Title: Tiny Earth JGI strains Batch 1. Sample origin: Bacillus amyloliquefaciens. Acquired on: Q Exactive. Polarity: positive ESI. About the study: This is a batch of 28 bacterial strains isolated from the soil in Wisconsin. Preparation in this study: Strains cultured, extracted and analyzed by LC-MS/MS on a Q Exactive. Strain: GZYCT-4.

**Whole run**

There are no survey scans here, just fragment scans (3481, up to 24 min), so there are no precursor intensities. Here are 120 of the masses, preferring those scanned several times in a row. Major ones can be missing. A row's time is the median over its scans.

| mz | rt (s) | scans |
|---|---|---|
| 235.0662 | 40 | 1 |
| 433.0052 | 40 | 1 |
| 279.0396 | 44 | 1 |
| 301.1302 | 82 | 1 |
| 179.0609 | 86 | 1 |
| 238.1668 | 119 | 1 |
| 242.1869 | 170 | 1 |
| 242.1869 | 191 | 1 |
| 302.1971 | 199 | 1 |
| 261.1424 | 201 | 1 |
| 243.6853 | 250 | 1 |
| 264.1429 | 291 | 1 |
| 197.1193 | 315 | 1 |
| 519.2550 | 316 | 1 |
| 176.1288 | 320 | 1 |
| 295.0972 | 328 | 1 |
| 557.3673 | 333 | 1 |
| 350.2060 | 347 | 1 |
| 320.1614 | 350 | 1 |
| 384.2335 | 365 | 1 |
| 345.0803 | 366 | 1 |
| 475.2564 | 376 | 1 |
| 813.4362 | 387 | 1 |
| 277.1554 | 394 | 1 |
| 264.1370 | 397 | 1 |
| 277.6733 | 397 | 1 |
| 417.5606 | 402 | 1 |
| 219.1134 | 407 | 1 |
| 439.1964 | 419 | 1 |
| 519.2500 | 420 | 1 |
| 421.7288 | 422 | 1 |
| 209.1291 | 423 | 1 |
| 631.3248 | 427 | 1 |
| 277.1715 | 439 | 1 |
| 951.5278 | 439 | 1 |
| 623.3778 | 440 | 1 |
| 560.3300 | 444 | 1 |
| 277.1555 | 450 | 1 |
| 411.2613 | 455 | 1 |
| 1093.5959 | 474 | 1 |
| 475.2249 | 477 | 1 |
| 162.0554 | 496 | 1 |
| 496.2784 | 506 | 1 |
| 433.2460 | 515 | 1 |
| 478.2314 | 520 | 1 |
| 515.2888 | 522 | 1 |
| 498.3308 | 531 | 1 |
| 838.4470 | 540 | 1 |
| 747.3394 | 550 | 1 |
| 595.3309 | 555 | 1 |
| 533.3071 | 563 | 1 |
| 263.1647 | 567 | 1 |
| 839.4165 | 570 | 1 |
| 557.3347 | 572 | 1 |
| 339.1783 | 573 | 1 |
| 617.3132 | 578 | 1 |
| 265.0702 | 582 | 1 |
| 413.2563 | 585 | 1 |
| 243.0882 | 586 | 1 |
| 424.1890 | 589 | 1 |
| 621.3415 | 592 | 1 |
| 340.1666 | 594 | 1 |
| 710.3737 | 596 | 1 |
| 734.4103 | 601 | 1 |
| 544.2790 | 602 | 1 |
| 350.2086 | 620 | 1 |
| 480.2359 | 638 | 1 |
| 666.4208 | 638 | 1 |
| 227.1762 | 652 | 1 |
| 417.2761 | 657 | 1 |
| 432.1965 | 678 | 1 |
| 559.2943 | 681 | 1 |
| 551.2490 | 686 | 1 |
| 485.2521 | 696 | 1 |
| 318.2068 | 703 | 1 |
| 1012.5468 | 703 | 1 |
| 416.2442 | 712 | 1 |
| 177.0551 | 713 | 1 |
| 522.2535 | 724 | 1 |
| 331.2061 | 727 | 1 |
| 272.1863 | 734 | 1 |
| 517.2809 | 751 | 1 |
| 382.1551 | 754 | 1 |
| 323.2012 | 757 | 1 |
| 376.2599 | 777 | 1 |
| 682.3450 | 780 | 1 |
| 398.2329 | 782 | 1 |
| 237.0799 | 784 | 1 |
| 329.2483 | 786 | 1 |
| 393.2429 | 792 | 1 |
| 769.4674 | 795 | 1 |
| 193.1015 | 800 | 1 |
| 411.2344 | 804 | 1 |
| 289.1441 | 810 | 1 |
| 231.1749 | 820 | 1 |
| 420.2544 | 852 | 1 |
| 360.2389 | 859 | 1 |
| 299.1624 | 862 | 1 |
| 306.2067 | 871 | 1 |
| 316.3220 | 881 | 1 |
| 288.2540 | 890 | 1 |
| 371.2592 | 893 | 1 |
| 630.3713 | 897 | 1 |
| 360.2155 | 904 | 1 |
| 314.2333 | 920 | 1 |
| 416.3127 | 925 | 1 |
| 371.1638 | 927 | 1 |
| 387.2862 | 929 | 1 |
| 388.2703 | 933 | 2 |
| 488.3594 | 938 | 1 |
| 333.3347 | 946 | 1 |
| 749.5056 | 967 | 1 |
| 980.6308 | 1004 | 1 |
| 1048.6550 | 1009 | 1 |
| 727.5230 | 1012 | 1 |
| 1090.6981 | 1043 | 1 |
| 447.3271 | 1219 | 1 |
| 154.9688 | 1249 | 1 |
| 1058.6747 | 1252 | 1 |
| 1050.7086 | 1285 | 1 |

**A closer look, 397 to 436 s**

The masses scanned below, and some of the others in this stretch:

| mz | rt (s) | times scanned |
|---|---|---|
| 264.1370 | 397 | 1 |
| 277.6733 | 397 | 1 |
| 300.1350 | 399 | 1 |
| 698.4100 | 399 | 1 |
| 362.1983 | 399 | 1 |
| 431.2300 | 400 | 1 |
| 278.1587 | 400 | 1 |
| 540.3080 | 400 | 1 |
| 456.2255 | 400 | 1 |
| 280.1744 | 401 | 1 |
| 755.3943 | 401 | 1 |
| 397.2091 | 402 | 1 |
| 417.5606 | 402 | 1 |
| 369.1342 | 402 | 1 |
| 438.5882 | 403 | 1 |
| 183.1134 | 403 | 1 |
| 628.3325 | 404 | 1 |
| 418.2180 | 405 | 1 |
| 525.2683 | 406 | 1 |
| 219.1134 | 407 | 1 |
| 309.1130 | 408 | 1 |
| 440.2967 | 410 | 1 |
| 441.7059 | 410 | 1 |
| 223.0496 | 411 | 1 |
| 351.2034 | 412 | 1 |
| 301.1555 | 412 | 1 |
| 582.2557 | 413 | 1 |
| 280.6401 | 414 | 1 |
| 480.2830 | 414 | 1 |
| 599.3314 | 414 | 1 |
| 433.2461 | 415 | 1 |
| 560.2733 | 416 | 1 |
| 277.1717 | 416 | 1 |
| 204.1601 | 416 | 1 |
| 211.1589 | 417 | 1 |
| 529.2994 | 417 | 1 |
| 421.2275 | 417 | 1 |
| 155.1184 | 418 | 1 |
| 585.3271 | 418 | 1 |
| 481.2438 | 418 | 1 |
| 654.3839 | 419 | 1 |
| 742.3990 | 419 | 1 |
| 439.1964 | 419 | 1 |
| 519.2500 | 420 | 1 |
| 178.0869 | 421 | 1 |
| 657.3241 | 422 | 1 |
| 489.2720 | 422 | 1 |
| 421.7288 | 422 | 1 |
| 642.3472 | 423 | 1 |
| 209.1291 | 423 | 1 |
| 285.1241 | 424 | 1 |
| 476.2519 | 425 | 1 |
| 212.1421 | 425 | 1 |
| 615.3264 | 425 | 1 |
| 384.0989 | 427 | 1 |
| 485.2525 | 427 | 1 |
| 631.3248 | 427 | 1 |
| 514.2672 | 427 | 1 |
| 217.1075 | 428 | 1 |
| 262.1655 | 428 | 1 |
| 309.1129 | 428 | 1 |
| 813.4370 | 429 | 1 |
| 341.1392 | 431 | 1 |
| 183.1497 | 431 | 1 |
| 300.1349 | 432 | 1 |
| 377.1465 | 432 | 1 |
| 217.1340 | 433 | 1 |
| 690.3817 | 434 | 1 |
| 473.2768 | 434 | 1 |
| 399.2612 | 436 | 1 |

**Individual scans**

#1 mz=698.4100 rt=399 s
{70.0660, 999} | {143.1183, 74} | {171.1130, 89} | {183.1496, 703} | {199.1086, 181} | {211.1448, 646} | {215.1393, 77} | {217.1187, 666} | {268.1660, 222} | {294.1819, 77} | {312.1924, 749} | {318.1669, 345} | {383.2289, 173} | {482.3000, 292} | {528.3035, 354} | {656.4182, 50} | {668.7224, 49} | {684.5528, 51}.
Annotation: Ion C32H56N7O10+, likely [M+H]+ of C32H55N7O10; structure open. Estimated probability 0.82.
Peak formulas, by exact mass: 70.0660 C4H8N+; 143.1183 C7H15N2O+; 171.1130 C8H15N2O2+; 183.1496 C10H19N2O+; 199.1086 C9H15N2O3+; 211.1448 C11H19N2O2+; 215.1393 C10H19N2O3+; 217.1187 C9H17N2O4+; 268.1660 C13H22N3O3+; 294.1819 C15H24N3O3+; 312.1924 C15H26N3O4+; 318.1669 C13H24N3O6+; 383.2289 C17H35O9+; 482.3000 C23H40N5O6+; 528.3035 C24H42N5O8+ (loss of C8H14N2O2)

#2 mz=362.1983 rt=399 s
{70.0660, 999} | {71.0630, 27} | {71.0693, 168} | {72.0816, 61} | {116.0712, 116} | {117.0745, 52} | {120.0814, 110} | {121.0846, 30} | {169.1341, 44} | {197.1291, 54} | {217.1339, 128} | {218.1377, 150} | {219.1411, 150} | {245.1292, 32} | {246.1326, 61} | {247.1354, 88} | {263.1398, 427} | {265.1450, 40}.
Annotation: Small ions: 120.0814 C8H10N+, 116.0712 C5H10NO2+.

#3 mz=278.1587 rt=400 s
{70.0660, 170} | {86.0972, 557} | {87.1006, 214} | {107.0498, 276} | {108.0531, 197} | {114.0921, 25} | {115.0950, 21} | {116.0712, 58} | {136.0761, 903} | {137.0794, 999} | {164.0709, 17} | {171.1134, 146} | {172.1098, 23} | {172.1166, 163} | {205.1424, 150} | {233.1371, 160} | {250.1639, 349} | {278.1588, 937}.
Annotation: Ion formula probably C15H21N2O3+. The selected precursor is its M+1 isotope peak. Estimated probability 0.72.

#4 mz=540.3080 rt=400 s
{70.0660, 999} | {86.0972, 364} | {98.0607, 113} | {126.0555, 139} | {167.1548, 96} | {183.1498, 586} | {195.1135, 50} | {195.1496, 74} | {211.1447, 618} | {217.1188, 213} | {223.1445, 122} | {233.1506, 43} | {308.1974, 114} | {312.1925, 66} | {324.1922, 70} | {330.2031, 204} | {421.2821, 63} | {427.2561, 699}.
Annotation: Small ions: 167.1548 C10H19N2+, 126.0555 C6H8NO2+, 98.0607 C5H8NO+, 86.0972 C5H12N+.

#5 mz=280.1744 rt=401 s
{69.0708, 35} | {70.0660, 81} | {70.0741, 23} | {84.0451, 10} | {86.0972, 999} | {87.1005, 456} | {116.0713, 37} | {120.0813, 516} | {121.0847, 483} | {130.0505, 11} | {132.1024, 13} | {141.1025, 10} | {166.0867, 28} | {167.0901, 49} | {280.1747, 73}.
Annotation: Ion formula probably C15H23N2O3+. The selected precursor is its M+1 isotope peak. Estimated probability 0.54.

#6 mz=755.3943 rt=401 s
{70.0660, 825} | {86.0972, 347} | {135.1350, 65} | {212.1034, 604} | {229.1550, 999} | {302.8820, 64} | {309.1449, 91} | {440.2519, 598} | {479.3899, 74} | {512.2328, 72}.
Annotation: Ion C33H55N8O12+, likely [M+H]+ of C33H54N8O12; structure open. Estimated probability 0.84.
Peak formulas, by exact mass: 70.0660 C4H8N+; 86.0972 C5H12N+; 212.1034 C9H14N3O3+; 229.1550 C11H21N2O3+; 309.1449 C15H21N2O5+; 512.2328 C17H34N7O11+

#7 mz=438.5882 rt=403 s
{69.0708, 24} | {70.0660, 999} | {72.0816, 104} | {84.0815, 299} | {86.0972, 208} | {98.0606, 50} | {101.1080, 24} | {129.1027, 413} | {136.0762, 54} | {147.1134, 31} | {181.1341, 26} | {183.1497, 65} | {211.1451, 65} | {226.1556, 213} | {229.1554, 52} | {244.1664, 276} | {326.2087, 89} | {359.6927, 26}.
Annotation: Small ions: 136.0762 C8H10NO+, 129.1027 C6H13N2O+, 98.0606 C5H8NO+, 86.0972 C5H12N+, 84.0815 C5H10N+.

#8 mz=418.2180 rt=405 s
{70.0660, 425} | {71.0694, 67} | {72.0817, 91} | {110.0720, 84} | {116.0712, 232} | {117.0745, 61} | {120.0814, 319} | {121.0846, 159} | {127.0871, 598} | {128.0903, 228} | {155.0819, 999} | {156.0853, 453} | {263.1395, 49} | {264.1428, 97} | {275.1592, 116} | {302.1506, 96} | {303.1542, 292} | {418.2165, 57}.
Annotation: Ion C21H29N4O5+, likely [M+H]+ of C21H28N4O5; structure open. Estimated probability 0.92. Class: Polypeptides. The selected precursor is its M+1 isotope peak.

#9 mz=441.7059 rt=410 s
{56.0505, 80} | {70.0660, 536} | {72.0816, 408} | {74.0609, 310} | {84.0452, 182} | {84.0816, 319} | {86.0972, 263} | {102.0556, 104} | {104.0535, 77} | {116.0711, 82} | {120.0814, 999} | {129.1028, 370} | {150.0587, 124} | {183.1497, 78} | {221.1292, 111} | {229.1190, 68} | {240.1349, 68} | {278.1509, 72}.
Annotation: Small ions: 129.1028 C6H13N2O+, 120.0814 C8H10N+, 116.0711 C5H10NO2+, 102.0556 C4H8NO2+, 86.0972 C5H12N+, 84.0816 C5H10N+.

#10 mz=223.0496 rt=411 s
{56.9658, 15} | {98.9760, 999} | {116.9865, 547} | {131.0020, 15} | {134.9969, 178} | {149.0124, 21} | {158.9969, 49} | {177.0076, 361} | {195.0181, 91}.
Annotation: Probably not a sample metabolite as such: calcium adduct ion, CaC6H15O6+. Estimated probability 0.97.

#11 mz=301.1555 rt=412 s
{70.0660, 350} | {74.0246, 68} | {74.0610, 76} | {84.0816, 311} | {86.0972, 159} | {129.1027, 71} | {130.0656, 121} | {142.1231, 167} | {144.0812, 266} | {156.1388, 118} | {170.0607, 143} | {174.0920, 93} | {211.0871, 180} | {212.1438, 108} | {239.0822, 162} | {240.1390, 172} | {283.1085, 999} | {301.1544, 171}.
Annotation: Small ions: 144.0812 C10H10N+, 142.1231 C8H16NO+, 130.0656 C9H8N+, 129.1027 C6H13N2O+, 86.0972 C5H12N+, 84.0816 C5H10N+.

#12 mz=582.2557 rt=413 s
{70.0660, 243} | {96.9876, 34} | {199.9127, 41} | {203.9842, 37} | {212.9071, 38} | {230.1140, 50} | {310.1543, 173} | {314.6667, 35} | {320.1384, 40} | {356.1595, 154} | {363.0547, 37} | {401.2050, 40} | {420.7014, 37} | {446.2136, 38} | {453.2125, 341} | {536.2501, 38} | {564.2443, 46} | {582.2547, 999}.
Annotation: Precursor loses CH2O2 to 536.2501, C5H7NO3 to 453.2125.

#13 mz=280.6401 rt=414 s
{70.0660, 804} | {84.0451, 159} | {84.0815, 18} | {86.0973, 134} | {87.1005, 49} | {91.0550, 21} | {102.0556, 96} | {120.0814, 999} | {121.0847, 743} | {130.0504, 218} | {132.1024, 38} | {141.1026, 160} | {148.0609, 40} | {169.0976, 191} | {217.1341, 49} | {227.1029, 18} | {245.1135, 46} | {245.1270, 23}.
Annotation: No annotation.

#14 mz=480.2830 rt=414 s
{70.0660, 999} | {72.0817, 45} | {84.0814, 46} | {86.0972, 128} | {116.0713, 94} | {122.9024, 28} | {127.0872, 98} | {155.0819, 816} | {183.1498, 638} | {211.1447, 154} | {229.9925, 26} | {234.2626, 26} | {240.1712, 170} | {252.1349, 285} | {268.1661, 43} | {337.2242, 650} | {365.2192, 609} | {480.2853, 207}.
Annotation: Tentatively CCC(C)C(NC(=O)C1CCCN1C(=O)CNC(=O)C1CCCN1)C(=O)N1CCCC1C(=O)O or a related isomer (C23H37N5O6, [M+H]+). Estimated probability 0.57. Class: Polypeptides.
Peak formulas, by exact mass: 70.0660 C4H8N+; 72.0817 C4H10N+; 84.0814 C5H10N+; 86.0972 C5H12N+; 116.0713 C5H10NO2+; 127.0872 C6H11N2O+; 155.0819 C7H11N2O2+; 183.1498 C10H19N2O+; 211.1447 C11H19N2O2+; 240.1712 C12H22N3O2+; 252.1349 C12H18N3O3+; 268.1661 C13H22N3O3+; 337.2242 C17H29N4O3+ (loss of C6H9NO3); 365.2192 C18H29N4O4+ (loss of C5H9NO2); 480.2853 C23H38N5O6+ precursor

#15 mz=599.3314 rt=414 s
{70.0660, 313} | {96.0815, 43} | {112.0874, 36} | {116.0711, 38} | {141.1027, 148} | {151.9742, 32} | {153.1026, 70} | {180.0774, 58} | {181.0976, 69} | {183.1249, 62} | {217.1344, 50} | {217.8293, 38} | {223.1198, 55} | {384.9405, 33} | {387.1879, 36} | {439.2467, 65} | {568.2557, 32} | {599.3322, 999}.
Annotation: Ion C29H43N8O6+, likely [M+H]+ of C29H42N8O6; structure open. A better scan would help confirm this. Estimated probability 0.90.
Peak formulas, by exact mass: 70.0660 C4H8N+; 96.0815 C6H10N+; 112.0874 C5H10N3+; 116.0711 C5H10NO2+; 141.1027 C7H13N2O+; 153.1026 C8H13N2O+; 180.0774 C8H10N3O2+; 181.0976 C9H13N2O2+; 183.1249 C8H15N4O+; 217.1344 C13H17N2O+; 223.1198 C10H15N4O2+; 387.1879 C14H25N7O6+•; 439.2467 C23H31N6O3+ (loss of C6H12N2O3); 599.3322 C29H43N8O6+ precursor

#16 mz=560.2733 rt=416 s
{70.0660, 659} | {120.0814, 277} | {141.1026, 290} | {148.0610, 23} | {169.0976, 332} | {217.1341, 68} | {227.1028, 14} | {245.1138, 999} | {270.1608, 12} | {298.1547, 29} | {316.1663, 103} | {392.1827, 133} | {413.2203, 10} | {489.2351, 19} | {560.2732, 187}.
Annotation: Tentatively CC(N)C(=O)N1CCCC1C(=O)NC(Cc1ccccc1)C(=O)N1CCCC1C(=O)NC(CCC(=O)O)C(=O)O or a related isomer (C27H37N5O8, [M+H]+). Estimated probability 0.60. Class: Polypeptides.
Peak formulas, by exact mass: 70.0660 C4H8N+; 120.0814 C8H10N+; 141.1026 C7H13N2O+; 169.0976 C8H13N2O2+; 217.1341 C13H17N2O+; 245.1138 C10H17N2O5+; 316.1663 C17H22N3O3+; 392.1827 C19H26N3O6+ (loss of C8H12N2O2); 560.2732 C27H38N5O8+ precursor

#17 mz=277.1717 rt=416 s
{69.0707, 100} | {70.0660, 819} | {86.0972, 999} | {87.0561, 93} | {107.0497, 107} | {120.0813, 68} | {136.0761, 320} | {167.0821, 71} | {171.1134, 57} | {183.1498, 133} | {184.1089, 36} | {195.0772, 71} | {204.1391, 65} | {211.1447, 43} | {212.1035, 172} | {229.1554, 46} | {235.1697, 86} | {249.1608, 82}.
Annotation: Small ions: 171.1134 C8H15N2O2+, 120.0813 C8H10N+, 87.0561 C3H7N2O+, 86.0972 C5H12N+.

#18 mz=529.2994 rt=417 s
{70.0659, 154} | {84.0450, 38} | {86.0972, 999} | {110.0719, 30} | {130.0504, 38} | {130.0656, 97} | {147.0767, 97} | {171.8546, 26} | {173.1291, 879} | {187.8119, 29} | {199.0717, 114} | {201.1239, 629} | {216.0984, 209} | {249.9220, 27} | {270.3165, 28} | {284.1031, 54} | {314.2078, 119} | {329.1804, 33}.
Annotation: Small ions: 173.1291 C8H17N2O2+, 147.0767 C5H11N2O3+, 130.0656 C9H8N+, 86.0972 C5H12N+, 70.0659 C4H8N+. Formula candidates: C23H41N6O8+, score 0.13.

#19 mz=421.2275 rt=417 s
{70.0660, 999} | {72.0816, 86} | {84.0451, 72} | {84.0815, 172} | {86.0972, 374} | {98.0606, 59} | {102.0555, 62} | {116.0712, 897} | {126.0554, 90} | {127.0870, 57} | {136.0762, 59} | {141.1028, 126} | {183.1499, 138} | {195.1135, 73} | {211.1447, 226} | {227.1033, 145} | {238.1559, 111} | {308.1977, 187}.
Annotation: Small ions: 141.1028 C7H13N2O+, 136.0762 C8H10NO+, 127.0870 C6H11N2O+, 126.0554 C6H8NO2+, 116.0712 C5H10NO2+, 102.0555 C4H8NO2+, 98.0606 C5H8NO+, 86.0972 C5H12N+, 84.0815 C5H10N+, 84.0451 C4H6NO+.

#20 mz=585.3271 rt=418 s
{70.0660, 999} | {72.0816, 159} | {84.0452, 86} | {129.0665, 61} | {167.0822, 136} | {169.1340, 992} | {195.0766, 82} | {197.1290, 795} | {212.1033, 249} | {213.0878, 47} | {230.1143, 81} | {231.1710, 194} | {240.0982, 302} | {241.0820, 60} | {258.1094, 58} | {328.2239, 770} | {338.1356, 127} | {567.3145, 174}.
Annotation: Tentatively CC(C)CC(NC(=O)C(NC(=O)C1CCCN1C(=O)C(CCC(=O)O)NC(=O)C(N)CCC(N)=O)C(C)C)C(=O)O or a related isomer (C26H44N6O9, [M+H]+). Estimated probability 0.50. Class: Carboxylic acids and derivatives.
Possible structures for C26H44N6O9 [M+H]+ (probability): CC(C)CC(NC(=O)C(NC(=O)C1CCCN1C(=O)C(CCC(=O)O)NC(=O)C(N)CCC(N)=O)C(C)C)C(=O)O, p=34%; other, p=66%
Peak formulas, by exact mass: 70.0660 C4H8N+; 72.0816 C4H10N+; 84.0452 C4H6NO+; 129.0665 C5H9N2O2+; 167.0822 C8H11N2O2+; 169.1340 C9H17N2O+; 195.0766 C9H11N2O3+; 197.1290 C10H17N2O2+; 212.1033 C9H14N3O3+; 213.0878 C9H13N2O4+; 230.1143 C9H16N3O4+; 231.1710 C11H23N2O3+; 240.0982 C10H14N3O4+; 241.0820 C10H13N2O5+; 258.1094 C10H16N3O5+; 328.2239 C16H30N3O4+; 338.1356 C15H20N3O6+; 567.3145 C26H43N6O8+ (loss of H2O)

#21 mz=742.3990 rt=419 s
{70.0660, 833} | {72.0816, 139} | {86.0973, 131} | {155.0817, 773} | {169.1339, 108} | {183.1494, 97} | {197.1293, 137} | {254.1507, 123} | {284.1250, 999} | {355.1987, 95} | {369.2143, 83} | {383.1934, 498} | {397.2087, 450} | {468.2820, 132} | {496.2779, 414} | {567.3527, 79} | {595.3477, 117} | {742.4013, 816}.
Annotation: Tentatively CCC(C)C(NC(=O)C(CCC(=O)O)NC(=O)CNC(=O)C1CCCN1C(=O)C(N)C(C)C)C(=O)NC(C(=O)NC(CCC(=O)O)C(=O)O)C(C)C or a related isomer (C33H55N7O12, [M+H]+). Estimated probability 0.51.
Possible structures for C33H55N7O12 [M+H]+ (probability): CCC(C)C(NC(=O)C(CCC(=O)O)NC(=O)CNC(=O)C1CCCN1C(=O)C(N)C(C)C)C(=O)NC(C(=O)NC(CCC(=O)O)C(=O)O)C(C)C, p=34%; other, p=66%
Peak formulas, by exact mass: 70.0660 C4H8N+; 72.0816 C4H10N+; 86.0973 C5H12N+; 155.0817 C7H11N2O2+; 169.1339 C9H17N2O+; 183.1494 C10H19N2O+; 197.1293 C10H17N2O2+; 254.1507 C12H20N3O3+; 284.1250 C12H18N3O5+; 567.3527 C27H47N6O7+ (loss of C6H9NO5); 742.4013 C33H56N7O12+ precursor

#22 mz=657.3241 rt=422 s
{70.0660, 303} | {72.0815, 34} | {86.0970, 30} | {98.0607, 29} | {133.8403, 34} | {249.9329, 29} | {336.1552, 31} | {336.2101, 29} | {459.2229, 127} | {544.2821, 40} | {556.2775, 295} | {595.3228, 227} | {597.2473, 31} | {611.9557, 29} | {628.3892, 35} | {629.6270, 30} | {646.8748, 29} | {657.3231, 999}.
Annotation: Ion C30H46N6NaO9+, likely [M+Na]+ of C30H46N6O9; structure open. Estimated probability 0.83. Class: Polypeptides. A better scan would help confirm this.
Peak formulas, by exact mass: 70.0660 C4H8N+; 72.0815 C4H10N+; 86.0970 C5H12N+; 98.0607 C5H8NO+; 595.3228 C29H44N6NaO6+ (loss of CH2O3); 657.3231 C30H46N6NaO9+ precursor

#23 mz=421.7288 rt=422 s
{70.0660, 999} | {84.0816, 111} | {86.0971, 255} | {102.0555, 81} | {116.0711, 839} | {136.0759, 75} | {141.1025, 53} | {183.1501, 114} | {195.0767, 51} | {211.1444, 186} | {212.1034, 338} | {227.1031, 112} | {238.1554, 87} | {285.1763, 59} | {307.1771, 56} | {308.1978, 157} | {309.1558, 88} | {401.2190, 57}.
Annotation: Small ions: 141.1025 C7H13N2O+, 136.0759 C8H10NO+, 116.0711 C5H10NO2+, 102.0555 C4H8NO2+, 86.0971 C5H12N+.

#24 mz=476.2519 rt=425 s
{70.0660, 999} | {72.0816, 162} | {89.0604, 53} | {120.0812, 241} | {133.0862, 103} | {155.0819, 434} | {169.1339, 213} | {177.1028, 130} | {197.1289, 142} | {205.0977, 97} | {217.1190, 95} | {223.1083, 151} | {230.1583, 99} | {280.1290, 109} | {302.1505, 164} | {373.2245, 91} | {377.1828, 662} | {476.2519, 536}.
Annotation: Tentatively CC(C)C(N)C(=O)N1CCCC1C(=O)NCC(=O)NC(Cc1ccccc1)C(=O)NCC(=O)O or a related isomer (C23H33N5O6, [M+H]+). Estimated probability 0.67. Class: Polypeptides.
Peak formulas, by exact mass: 70.0660 C4H8N+; 72.0816 C4H10N+; 120.0812 C8H10N+; 155.0819 C7H11N2O2+; 169.1339 C9H17N2O+; 177.1028 C10H13N2O+; 197.1289 C10H17N2O2+; 205.0977 C11H13N2O2+; 217.1190 C9H17N2O4+; 223.1083 C11H15N2O3+; 302.1505 C16H20N3O3+ (loss of C7H14N2O3); 373.2245 C20H29N4O3+ (loss of C3H5NO3); 377.1828 C18H25N4O5+ (loss of C5H9NO); 476.2519 C23H34N5O6+ precursor

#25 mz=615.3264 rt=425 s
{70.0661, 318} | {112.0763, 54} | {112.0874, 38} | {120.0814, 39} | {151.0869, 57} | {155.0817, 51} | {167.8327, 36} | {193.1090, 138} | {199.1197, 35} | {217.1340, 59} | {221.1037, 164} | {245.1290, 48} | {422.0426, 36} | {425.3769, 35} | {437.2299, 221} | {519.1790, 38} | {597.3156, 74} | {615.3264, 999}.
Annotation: Ion C29H43N8O7+, likely [M+H]+ of C29H42N8O7; structure open. A better scan would help confirm this. Estimated probability 0.90.
Peak formulas, by exact mass: 70.0661 C4H8N+; 112.0763 C6H10NO+; 112.0874 C5H10N3+; 120.0814 C8H10N+; 151.0869 C8H11N2O+; 155.0817 C7H11N2O2+; 193.1090 C9H13N4O+; 199.1197 C8H15N4O2+; 217.1340 C13H17N2O+; 245.1290 C14H17N2O2+; 437.2299 C22H33N2O7+ (loss of C7H10N6); 597.3156 C29H41N8O6+ (loss of H2O); 615.3264 C29H43N8O7+ precursor

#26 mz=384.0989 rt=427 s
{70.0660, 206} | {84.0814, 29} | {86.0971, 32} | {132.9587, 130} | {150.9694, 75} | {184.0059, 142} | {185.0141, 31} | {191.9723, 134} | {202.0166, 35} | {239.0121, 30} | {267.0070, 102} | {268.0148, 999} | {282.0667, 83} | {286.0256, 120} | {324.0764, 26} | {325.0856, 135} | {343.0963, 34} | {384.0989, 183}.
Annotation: Unassigned.

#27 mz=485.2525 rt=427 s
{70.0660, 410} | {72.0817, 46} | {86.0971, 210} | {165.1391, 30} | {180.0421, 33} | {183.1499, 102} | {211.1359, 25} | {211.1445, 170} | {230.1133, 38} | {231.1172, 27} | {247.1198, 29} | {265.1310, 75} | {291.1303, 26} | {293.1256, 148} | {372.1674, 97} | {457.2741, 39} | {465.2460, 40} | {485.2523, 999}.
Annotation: Small ions: 165.1391 C10H17N2+, 86.0971 C5H12N+.

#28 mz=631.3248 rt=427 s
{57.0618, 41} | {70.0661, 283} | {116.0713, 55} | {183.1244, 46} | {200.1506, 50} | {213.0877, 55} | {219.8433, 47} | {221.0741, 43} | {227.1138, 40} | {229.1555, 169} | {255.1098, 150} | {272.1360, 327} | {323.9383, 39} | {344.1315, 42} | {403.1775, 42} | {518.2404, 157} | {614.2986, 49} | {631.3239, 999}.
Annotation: Precursor loses NH3 to 614.2986. Small ions: 116.0713 C5H10NO2+.

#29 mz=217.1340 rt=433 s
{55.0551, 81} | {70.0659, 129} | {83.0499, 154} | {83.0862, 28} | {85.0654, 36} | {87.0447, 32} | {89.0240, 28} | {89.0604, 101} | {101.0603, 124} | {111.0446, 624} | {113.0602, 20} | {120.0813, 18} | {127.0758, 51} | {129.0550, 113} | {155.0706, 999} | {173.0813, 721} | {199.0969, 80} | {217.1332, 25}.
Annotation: Composition C13H17N2O+; not identified further. A better scan would help confirm this. Much of the strong signal is not assigned to this ion.

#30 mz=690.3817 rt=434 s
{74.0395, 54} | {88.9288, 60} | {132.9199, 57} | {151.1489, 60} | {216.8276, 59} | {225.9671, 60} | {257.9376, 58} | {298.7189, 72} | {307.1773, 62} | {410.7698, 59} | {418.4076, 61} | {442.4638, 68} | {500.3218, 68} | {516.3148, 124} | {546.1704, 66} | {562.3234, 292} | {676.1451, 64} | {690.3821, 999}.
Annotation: Composition C31H53N7NaO9+; not identified further. Another ion of the same compound would help confirm this.

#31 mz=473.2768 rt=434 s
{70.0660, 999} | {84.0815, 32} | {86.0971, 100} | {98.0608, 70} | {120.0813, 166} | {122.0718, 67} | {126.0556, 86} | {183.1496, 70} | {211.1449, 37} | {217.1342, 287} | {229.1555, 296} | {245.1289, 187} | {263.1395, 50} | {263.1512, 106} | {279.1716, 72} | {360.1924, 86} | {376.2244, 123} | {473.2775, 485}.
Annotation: Ion C25H37N4O5+, likely [M+H]+ of C25H36N4O5; structure open. Estimated probability 0.90.
Possible structures for C25H36N4O5 [M+H]+ (probability): CCC(C)C(NC(=O)C1CCCN1C(=O)C(Cc1ccccc1)NC(=O)C1CCCN1)C(=O)O (in silico), p=16%; CC(C)CC(NC(=O)C1CCCN1C(=O)C(Cc1ccccc1)NC(=O)C1CCCN1)C(=O)O (in silico), p=5%; other, p=79%
Peak formulas, by exact mass: 70.0660 C4H8N+; 86.0971 C5H12N+; 98.0608 C5H8NO+; 120.0813 C8H10N+; 122.0718 C6H8N3+; 126.0556 C6H8NO2+; 183.1496 C10H19N2O+; 217.1342 C13H17N2O+; 229.1555 C11H21N2O3+; 245.1289 C14H17N2O2+; 263.1395 C14H19N2O3+; 263.1512 C13H19N4O2+; 279.1716 C15H23N2O3+ (loss of C10H14N2O2); 360.1924 C19H26N3O4+ (loss of C6H11NO); 376.2244 C20H30N3O4+ (loss of C5H7NO); 473.2775 C25H37N4O5+ precursor

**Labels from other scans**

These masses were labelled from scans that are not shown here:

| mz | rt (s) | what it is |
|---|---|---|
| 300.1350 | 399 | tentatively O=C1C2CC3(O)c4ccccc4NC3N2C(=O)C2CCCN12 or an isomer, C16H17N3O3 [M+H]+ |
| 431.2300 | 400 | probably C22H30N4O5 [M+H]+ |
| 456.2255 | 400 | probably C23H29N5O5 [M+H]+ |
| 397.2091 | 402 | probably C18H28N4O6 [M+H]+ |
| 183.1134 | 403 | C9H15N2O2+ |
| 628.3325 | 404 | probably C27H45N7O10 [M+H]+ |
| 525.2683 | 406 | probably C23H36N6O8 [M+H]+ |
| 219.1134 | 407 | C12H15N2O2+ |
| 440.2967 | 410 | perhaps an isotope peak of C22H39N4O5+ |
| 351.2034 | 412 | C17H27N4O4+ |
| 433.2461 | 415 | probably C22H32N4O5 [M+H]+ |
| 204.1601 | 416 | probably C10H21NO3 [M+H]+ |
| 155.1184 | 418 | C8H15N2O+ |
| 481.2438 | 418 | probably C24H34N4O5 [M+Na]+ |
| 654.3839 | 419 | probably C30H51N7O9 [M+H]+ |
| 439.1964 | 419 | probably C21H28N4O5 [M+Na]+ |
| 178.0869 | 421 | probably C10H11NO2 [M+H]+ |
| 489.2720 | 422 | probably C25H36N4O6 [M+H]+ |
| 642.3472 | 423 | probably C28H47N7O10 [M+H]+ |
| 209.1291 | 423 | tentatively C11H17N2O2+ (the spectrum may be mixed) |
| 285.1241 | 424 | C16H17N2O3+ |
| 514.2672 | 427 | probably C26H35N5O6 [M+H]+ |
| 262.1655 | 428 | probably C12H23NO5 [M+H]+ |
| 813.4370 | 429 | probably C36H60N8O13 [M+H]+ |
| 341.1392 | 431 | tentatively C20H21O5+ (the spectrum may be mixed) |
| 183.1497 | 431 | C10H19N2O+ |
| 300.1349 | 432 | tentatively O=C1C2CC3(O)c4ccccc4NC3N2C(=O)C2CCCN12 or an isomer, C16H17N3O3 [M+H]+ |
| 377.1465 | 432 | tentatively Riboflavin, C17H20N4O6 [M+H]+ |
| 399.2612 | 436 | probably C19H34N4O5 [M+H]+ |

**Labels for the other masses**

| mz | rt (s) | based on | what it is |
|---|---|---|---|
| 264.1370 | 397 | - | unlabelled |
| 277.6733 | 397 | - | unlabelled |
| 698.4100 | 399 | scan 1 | probably C32H55N7O10 [M+H]+ |
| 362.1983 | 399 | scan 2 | unlabelled |
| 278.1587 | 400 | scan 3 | perhaps an isotope peak of C15H21N2O3+ |
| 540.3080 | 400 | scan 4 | unlabelled |
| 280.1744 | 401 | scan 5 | perhaps an isotope peak of C15H23N2O3+ |
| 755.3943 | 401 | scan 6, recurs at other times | probably C33H54N8O12 [M+H]+ (perhaps background, or a peak's tail) |
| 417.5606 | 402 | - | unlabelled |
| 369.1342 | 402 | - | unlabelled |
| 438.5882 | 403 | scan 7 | unlabelled |
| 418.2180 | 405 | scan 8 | perhaps an isotope peak of C21H29N4O5+ |
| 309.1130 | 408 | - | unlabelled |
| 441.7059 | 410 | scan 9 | unlabelled |
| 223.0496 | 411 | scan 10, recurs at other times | probably a calcium adduct ion (perhaps background, or a peak's tail) |
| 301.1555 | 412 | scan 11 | unlabelled |
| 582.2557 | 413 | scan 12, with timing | probably [M+Na]+ of the molecule that gives 560.2733 (C27H37N5O8) |
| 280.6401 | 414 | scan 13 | unlabelled |
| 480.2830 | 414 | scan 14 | tentatively CCC(C)C(NC(=O)C1CCCN1C(=O)CNC(=O)C1CCCN1)C(=O)N1CCCC1C(=O)O or an isomer, C23H37N5O6 [M+H]+ |
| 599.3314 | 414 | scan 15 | probably C29H42N8O6 [M+H]+ |
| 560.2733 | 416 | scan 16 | tentatively CC(N)C(=O)N1CCCC1C(=O)NC(Cc1ccccc1)C(=O)N1CCCC1C(=O)NC(CCC(=O)O)C(=O)O or an isomer, C27H37N5O8 [M+H]+ |
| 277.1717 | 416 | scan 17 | unlabelled |
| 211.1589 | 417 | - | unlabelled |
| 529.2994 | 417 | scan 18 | unlabelled |
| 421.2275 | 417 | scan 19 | unlabelled |
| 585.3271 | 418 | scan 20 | tentatively CC(C)CC(NC(=O)C(NC(=O)C1CCCN1C(=O)C(CCC(=O)O)NC(=O)C(N)CCC(N)=O)C(C)C)C(=O)O or an isomer, C26H44N6O9 [M+H]+ |
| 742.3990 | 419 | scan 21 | tentatively CCC(C)C(NC(=O)C(CCC(=O)O)NC(=O)CNC(=O)C1CCCN1C(=O)C(N)C(C)C)C(=O)NC(C(=O)NC(CCC(=O)O)C(=O)O)C(C)C or an isomer, C33H55N7O12 [M+H]+ |
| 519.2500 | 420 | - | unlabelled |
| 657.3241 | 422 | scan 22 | probably C30H46N6O9 [M+Na]+ |
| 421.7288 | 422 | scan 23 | unlabelled |
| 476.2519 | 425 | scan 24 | tentatively CC(C)C(N)C(=O)N1CCCC1C(=O)NCC(=O)NC(Cc1ccccc1)C(=O)NCC(=O)O or an isomer, C23H33N5O6 [M+H]+ |
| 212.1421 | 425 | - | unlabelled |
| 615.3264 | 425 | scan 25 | probably C29H42N8O7 [M+H]+ |
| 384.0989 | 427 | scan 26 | unlabelled |
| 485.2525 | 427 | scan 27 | unlabelled |
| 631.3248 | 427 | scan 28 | unlabelled |
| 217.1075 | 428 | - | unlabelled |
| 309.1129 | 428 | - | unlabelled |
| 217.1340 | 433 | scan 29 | probably C13H17N2O+ (the spectrum may be mixed) |
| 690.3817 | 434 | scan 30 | probably C31H53N7NaO9+ |
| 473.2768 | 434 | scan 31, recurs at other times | probably C25H36N4O5 [M+H]+ (perhaps background, or a peak's tail) |

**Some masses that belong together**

- At 416 s, 2 masses probably come from one molecule, tentatively CC(N)C(=O)N1CCCC1C(=O)NC(Cc1ccccc1)C(=O)N1CCCC1C(=O)NC(CCC(=O)O)C(=O)O or an isomer (C27H37N5O8): 560.2733 [M+H]+ and 582.2557 [M+Na]+.